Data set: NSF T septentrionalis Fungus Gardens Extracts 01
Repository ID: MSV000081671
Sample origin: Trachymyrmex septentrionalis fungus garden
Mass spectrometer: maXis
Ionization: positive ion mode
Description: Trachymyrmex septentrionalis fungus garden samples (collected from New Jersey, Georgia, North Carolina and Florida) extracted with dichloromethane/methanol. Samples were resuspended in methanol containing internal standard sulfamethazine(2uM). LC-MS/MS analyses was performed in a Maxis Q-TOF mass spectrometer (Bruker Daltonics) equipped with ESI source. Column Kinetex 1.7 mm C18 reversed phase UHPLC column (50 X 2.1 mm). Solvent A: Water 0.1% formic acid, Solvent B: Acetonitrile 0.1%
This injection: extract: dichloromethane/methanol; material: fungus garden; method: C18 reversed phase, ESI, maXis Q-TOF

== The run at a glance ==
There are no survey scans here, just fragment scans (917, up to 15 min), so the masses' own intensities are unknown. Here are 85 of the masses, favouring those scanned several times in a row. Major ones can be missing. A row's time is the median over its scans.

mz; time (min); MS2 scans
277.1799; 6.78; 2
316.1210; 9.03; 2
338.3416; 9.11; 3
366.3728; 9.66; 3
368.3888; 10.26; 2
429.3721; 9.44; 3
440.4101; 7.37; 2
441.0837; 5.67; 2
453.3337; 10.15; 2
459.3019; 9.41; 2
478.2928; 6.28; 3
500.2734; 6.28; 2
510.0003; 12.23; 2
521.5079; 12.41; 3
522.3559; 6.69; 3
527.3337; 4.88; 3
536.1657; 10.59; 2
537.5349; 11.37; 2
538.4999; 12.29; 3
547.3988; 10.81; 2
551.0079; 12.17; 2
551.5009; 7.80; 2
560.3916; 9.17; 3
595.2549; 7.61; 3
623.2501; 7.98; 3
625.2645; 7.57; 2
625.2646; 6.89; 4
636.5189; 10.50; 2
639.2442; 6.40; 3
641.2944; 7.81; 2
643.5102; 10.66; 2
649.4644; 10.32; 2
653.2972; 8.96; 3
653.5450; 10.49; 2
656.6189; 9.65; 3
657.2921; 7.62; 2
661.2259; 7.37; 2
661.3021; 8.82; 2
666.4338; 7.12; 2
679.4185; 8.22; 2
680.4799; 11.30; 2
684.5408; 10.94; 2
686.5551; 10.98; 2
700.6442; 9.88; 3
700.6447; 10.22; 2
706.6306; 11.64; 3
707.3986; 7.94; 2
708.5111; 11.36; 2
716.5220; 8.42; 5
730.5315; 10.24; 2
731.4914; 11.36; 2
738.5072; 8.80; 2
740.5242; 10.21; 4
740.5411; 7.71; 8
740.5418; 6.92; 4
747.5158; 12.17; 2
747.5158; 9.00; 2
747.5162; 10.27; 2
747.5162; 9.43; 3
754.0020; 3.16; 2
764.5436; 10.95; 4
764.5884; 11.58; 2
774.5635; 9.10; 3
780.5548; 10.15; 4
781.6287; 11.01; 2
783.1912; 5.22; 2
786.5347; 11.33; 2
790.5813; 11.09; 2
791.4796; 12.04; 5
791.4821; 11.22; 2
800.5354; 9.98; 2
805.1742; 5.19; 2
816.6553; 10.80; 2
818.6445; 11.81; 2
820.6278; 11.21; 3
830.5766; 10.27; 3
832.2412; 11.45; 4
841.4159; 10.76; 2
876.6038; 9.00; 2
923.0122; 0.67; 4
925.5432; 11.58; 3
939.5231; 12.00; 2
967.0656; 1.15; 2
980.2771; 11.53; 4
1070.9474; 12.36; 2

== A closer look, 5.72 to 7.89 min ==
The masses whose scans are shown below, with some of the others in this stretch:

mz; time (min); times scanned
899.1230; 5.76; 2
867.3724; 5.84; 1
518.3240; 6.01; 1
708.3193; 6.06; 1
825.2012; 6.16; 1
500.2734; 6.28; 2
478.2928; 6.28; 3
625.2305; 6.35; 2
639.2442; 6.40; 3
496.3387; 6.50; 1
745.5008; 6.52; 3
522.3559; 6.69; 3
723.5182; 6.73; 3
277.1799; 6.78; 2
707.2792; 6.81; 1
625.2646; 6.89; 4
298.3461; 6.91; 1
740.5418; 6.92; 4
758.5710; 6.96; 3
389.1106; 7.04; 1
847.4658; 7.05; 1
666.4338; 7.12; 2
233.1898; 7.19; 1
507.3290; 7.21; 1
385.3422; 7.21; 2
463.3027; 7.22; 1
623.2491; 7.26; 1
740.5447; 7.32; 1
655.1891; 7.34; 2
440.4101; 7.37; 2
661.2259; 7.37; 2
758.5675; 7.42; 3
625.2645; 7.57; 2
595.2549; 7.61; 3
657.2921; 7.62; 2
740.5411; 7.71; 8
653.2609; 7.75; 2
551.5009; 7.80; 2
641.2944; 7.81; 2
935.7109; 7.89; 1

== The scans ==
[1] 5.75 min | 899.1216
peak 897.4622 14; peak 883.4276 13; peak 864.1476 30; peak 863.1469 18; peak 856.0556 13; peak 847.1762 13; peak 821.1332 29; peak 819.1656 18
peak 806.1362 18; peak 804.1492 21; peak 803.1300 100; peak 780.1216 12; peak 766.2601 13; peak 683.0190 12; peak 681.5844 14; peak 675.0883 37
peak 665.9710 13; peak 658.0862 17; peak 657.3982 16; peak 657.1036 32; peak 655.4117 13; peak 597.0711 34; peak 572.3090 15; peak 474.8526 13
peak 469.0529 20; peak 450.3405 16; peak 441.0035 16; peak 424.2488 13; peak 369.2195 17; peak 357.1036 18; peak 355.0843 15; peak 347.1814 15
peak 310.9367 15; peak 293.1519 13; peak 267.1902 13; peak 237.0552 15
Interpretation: Mass differences fit HCl to 863.1469, SO3 to 819.1656.

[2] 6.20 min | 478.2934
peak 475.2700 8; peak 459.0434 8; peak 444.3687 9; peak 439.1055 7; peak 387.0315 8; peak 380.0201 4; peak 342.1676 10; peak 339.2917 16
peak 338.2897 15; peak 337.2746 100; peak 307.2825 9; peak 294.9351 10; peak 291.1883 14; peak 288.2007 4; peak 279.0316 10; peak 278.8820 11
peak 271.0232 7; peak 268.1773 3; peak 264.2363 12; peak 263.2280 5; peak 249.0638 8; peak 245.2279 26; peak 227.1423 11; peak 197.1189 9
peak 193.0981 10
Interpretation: Lipid: LPE 18:2 (C23H44NO7P, [M+H]+). Double-bond position and branching are not determined.
Peaks: 342.1676 = C13H29NO7P+ | 337.2746 = C21H37O3+ | 227.1423 = C16H19O+ | 193.0981 = C8H18O3P+

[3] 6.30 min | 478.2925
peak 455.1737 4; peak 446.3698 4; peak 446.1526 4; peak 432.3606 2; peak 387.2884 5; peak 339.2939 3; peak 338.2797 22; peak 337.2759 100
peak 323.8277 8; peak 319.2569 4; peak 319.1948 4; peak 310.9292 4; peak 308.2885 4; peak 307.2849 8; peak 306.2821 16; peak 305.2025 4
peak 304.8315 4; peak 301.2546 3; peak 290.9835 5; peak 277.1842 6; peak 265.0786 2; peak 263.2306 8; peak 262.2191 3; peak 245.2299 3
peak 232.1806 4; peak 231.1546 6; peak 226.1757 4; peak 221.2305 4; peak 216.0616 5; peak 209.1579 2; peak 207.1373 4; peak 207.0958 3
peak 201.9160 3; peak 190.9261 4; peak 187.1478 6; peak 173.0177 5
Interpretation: lysophosphatidylethanolamine; LPE 18:2; C23H44NO7P; [M+H]+. Double-bond position and branching are not determined.
Peaks: 187.1478 = C14H19+

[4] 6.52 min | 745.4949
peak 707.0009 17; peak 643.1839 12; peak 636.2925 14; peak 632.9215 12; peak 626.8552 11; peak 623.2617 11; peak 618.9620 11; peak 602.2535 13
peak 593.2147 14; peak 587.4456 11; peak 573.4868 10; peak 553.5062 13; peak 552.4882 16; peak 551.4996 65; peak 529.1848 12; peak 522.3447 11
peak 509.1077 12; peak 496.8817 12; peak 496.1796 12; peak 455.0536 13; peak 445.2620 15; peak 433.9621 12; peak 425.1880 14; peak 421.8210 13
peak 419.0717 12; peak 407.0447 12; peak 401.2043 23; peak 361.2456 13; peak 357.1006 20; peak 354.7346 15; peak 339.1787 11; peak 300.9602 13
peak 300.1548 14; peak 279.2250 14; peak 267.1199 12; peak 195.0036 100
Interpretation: Ion formula probably C38H75NaO10P+. This ion alone may not settle the call.

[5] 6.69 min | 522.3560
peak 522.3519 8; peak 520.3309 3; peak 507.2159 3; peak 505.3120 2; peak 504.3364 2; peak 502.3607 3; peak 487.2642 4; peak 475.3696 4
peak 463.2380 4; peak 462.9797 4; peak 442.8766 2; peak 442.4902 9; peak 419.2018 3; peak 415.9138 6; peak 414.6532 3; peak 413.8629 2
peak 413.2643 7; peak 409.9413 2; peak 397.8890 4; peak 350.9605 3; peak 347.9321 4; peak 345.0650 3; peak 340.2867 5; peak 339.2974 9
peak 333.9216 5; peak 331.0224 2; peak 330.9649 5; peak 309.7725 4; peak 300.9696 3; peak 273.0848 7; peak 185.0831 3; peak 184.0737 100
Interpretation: The ion is C26H53NO7P+. Confidence 0.98. Likely class: Glycerophospholipids.
Peaks: 522.3519 = C26H53NO7P+ precursor | 413.2643 = C19H42O7P+ | 184.0737 = C5H15NO4P+

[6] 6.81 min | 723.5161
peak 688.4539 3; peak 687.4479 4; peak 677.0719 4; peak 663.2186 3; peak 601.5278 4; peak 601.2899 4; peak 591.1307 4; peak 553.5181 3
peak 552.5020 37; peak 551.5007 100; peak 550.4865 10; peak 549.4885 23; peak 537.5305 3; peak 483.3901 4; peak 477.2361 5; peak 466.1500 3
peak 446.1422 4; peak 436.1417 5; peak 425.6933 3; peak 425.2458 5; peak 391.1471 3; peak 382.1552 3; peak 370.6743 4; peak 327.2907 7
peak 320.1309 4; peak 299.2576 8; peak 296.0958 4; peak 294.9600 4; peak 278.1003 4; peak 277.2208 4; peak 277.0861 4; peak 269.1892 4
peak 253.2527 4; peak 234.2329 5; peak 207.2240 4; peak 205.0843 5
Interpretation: Likely formula C38H75O10P ([M+H]+, ion C38H76O10P+). Confidence 0.92. Likely class: Glycerophospholipids.
Peaks: 551.5007 = C35H67O4+ | 549.4885 = C35H65O4+ | 299.2576 = C18H35O3+

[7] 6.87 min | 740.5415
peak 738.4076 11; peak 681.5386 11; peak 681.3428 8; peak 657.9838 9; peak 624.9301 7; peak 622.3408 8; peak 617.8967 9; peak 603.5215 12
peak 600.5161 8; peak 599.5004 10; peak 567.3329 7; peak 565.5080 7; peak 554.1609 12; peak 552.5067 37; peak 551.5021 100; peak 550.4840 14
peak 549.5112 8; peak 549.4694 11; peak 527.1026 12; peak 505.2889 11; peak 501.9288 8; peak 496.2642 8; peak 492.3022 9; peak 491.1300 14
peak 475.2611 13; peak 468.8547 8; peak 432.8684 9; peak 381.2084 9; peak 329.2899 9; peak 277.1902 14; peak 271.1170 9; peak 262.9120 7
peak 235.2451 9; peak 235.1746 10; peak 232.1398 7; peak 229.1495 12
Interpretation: [M+NH4]+ of PG 32:0, C38H75O10P (rule-based lipid annotation).
Peaks: 603.5215 = C35H71O7+ | 551.5021 = C35H67O4+ | 549.4694 = C31H65O7+ | 271.1170 = C13H19O6+

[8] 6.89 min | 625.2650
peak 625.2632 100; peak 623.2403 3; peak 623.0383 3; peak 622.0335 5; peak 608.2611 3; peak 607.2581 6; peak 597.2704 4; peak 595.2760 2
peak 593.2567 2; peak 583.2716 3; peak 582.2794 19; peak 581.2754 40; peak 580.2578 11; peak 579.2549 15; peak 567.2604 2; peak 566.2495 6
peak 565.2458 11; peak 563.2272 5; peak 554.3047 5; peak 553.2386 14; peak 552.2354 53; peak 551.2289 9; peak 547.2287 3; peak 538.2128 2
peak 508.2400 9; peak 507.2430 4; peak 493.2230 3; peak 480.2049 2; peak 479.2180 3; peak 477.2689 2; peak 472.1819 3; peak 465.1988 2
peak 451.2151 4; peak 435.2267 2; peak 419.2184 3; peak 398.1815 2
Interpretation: Likely formula C35H36N4O7 ([M+H]+, ion C35H37N4O7+). Confidence 0.93. Likely class: Tetrapyrroles and derivatives.
Candidates for C35H36N4O7 [M+H]+, with the chance of each: 13% CC1=C(CCC(=O)O)C2=CC3=NC(=Cc4[nH]c(c(=C(C)O)c4C)=CC4=NC(=CC1=N2)C(CCC(=O)O)=C4C)C(C)=C3CCC(=O)O | 87% not listed
Peaks: 625.2632 = C35H37N4O7+ precursor | 597.2704 = C34H37N4O6+ loss of CO | 581.2754 = C34H37N4O5+ loss of CO2 | 567.2604 = C33H35N4O5+ loss of C2H2O2 | 566.2495 = C33H34N4O5+• | 565.2458 = C33H33N4O5+ loss of C2H4O2 | 563.2272 = C33H31N4O5+ loss of C2H6O2 | 552.2354 = C34H34NO6+ loss of CH3N3O | 551.2289 = C32H31N4O5+ loss of C3H6O2 | 493.2230 = C30H29N4O3+ | 480.2049 = C33H26N3O+ | 479.2180 = C27H31N2O6+ | 451.2151 = C33H27N2+ | 435.2267 = C26H31N2O4+

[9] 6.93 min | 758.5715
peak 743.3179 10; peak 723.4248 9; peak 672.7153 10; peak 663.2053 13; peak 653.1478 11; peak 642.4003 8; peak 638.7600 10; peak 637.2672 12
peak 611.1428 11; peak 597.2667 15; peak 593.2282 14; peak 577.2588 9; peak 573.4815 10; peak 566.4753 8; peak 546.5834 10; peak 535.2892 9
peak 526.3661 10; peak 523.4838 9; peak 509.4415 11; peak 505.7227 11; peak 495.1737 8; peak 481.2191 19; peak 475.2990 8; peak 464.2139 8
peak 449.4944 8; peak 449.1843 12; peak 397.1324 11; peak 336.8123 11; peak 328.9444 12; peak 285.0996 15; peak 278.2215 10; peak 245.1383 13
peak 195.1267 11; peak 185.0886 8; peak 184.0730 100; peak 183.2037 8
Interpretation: Level 3: PC 34:2 | C42H80NO8P | [M+H]+. Only the total of carbons and double bonds is known.
Peaks: 566.4753 = C34H64NO5+ | 526.3661 = C29H53NO5P+ | 245.1383 = C12H21O5+ | 184.0730 = C5H15NO4P+

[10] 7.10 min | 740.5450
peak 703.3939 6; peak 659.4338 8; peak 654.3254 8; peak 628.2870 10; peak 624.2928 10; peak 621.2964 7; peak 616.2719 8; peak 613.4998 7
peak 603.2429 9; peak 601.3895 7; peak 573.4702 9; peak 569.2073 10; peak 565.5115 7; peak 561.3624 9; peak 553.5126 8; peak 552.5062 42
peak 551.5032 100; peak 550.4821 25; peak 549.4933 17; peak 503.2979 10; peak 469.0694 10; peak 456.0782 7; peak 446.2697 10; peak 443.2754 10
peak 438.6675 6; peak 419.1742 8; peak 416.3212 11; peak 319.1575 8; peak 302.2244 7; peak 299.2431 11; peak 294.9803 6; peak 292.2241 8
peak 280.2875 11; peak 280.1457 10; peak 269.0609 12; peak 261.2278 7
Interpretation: Fragments are those of a phosphatidylglycerol (or its isomer BMP). Mass fits PG 32:0, C38H75O10P, as [M+NH4]+. Only the total of carbons and double bonds is known.
Peaks: 573.4702 = C33H65O7+ | 551.5032 = C35H67O4+ | 503.2979 = C22H48O10P+ | 443.2754 = C20H44O8P+

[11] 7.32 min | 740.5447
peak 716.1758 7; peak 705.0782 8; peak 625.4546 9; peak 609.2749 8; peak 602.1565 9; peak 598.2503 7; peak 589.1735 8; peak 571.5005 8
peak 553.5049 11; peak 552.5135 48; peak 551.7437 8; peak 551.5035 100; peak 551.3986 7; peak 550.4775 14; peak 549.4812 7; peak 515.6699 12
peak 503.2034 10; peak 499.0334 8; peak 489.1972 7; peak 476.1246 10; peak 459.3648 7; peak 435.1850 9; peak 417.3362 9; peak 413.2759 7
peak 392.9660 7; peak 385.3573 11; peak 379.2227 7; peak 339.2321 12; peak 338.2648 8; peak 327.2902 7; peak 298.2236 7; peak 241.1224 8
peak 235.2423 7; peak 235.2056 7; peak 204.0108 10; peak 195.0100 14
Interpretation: phosphatidylglycerol (or its isomer BMP); PG 32:0; C38H75O10P; [M+NH4]+.
Peaks: 551.5035 = C35H67O4+ | 379.2227 = C18H36O6P+ | 339.2321 = C23H31O2+ | 327.2902 = C20H39O3+ | 241.1224 = C16H17O2+ | 235.2423 = C17H31+ | 235.2056 = C16H27O+

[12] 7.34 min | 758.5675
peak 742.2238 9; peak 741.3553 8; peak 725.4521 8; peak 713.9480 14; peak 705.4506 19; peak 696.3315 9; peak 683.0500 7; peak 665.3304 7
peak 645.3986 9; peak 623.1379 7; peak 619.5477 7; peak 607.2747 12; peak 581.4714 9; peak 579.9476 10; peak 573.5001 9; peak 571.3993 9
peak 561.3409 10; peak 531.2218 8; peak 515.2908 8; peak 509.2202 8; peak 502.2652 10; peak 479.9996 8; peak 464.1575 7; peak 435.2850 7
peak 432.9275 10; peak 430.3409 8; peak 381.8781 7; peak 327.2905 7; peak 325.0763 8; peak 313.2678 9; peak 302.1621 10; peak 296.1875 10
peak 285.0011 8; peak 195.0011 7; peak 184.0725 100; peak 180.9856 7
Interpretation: Level 3: PC 34:2 | C42H80NO8P | [M+H]+. Only the total of carbons and double bonds is known.
Peaks: 581.4714 = C35H66O4P+ | 435.2850 = C22H44O6P+ | 327.2905 = C20H39O3+ | 184.0725 = C5H15NO4P+

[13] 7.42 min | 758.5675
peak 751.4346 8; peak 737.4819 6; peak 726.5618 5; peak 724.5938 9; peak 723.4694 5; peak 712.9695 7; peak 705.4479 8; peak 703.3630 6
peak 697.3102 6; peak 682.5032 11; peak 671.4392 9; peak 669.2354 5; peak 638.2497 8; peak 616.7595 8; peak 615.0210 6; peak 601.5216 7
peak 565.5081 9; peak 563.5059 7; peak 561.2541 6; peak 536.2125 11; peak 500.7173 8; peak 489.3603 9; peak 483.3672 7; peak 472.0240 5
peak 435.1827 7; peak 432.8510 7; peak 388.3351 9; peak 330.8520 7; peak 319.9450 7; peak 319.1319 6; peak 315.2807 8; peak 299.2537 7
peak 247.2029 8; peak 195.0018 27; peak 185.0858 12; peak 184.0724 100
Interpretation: Fragments are those of a phosphatidylcholine. Mass fits PC 34:2, C42H80NO8P, as [M+H]+. Sum composition; the individual chains are not resolved.
Peaks: 184.0724 = C5H15NO4P+

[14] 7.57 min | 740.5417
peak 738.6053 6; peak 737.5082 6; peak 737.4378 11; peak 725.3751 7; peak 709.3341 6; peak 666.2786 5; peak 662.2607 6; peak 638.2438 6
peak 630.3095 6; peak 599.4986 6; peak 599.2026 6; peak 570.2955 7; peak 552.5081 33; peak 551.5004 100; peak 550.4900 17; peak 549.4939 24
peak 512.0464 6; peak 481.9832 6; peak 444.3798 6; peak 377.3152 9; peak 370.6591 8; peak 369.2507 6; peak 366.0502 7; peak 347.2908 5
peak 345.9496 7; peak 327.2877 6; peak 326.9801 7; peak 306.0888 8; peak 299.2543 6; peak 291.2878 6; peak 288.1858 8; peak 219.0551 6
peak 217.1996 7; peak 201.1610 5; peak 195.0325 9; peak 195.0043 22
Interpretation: Lipid: PG 32:0 (C38H75O10P, [M+NH4]+). Only the total of carbons and double bonds is known.
Peaks: 551.5004 = C35H67O4+ | 327.2877 = C20H39O3+ | 195.0043 = C5H8O6P+

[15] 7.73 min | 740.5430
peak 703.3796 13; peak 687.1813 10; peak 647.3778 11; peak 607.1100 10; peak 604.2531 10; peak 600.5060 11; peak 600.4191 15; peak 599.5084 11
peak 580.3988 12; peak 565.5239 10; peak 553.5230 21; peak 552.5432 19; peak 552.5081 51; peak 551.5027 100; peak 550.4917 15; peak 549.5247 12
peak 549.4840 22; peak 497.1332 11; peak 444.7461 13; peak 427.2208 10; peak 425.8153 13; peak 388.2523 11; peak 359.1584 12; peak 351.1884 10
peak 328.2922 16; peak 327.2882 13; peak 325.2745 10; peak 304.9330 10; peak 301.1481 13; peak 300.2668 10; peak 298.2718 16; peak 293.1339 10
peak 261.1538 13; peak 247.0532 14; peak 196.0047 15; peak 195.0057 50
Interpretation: Lipid: PG 32:0 (C38H75O10P, [M+NH4]+). Sum composition; the individual chains are not resolved.
Peaks: 580.3988 = C29H59NO8P+ | 551.5027 = C35H67O4+ | 549.5247 = C36H69O3+ | 327.2882 = C20H39O3+ | 325.2745 = C20H37O3+ | 195.0057 = C5H8O6P+

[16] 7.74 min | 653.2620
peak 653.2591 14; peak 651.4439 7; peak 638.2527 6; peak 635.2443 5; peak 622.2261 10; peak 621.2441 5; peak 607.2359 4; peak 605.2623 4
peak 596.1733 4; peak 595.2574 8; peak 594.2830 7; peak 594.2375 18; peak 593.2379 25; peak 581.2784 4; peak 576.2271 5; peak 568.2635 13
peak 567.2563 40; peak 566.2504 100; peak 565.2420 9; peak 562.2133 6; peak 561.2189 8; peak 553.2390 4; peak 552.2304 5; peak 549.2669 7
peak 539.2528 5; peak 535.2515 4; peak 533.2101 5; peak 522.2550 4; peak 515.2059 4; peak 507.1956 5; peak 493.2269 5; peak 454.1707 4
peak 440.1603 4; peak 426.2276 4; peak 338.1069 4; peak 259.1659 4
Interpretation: C36H40F3N2O4S+ fits the precursor's mass; [M+H]+ of C36H39F3N2O4S. Structure not assigned.
Peaks: 653.2591 = C36H40F3N2O4S+ precursor | 595.2574 = C34H38F3N2O2S+ loss of C2H2O2 | 594.2830 = C35H39F3NO4+ loss of CHNS | 593.2379 = C34H37F2NO4S+•

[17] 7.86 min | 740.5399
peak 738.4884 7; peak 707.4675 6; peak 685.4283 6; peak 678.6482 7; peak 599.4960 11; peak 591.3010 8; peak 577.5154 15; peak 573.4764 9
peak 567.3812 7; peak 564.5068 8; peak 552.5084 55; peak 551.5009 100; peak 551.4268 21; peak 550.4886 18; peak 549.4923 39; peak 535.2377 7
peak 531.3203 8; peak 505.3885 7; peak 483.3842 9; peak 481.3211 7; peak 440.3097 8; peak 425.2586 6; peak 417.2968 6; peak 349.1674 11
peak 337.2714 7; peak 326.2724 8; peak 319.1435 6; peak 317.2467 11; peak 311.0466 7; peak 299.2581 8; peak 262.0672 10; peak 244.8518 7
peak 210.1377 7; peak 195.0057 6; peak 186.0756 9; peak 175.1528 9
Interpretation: PG 32:0, C38H75O10P, [M+NH4]+; phosphatidylglycerol (or its isomer BMP) by its class-specific fragments. Sum composition; the individual chains are not resolved.
Peaks: 551.5009 = C35H67O4+ | 317.2467 = C21H33O2+ | 299.2581 = C18H35O3+ | 262.0672 = C6H17NO8P+ | 195.0057 = C5H8O6P+ | 186.0756 = C8H12NO4+

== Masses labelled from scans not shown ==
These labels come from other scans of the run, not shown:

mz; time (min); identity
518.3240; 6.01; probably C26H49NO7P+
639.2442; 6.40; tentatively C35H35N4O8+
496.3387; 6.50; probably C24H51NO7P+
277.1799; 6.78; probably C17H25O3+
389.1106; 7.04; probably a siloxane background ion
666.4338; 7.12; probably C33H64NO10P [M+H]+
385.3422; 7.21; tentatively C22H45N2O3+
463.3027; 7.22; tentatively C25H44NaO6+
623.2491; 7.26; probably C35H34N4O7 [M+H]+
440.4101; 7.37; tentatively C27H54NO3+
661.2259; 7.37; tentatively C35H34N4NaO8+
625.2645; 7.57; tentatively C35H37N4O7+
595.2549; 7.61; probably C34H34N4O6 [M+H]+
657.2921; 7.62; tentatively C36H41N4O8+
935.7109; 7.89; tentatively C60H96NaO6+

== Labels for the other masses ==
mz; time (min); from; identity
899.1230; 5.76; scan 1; unlabelled
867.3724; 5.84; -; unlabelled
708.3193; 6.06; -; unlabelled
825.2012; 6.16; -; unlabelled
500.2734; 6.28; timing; probably [M+Na]+ of the molecule that gives 478.2928 (LPE 18:2)
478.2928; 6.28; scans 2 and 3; LPE 18:2, C23H44NO7P [M+H]+
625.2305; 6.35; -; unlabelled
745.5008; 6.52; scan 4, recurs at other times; tentatively C38H75NaO10P+ (perhaps background, or a peak's tail)
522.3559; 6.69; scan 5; C26H53NO7P+
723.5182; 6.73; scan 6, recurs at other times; probably C38H75O10P [M+H]+ (perhaps background, or a peak's tail)
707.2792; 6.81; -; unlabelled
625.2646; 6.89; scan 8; probably C35H36N4O7 [M+H]+
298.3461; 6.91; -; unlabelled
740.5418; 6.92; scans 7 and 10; PG 32:0 or its isomer BMP, C38H75O10P [M+NH4]+
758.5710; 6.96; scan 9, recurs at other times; PC 34:2, C42H80NO8P [M+H]+ (perhaps background, or a peak's tail)
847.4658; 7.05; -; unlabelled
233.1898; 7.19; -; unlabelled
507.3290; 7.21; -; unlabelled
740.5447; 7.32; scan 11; PG 32:0 or its isomer BMP, C38H75O10P [M+NH4]+
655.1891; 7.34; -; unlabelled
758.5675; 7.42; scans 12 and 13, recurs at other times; PC 34:2, C42H80NO8P [M+H]+ (perhaps background, or a peak's tail)
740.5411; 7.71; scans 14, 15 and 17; PG 32:0 or its isomer BMP, C38H75O10P [M+NH4]+
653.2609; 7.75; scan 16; probably C36H39F3N2O4S [M+H]+
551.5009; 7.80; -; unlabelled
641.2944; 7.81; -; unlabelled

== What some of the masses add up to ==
- At 6.28 min, 2 masses probably come from one molecule, LPE 18:2 (C23H44NO7P): 478.2928 [M+H]+ and 500.2734 [M+Na]+.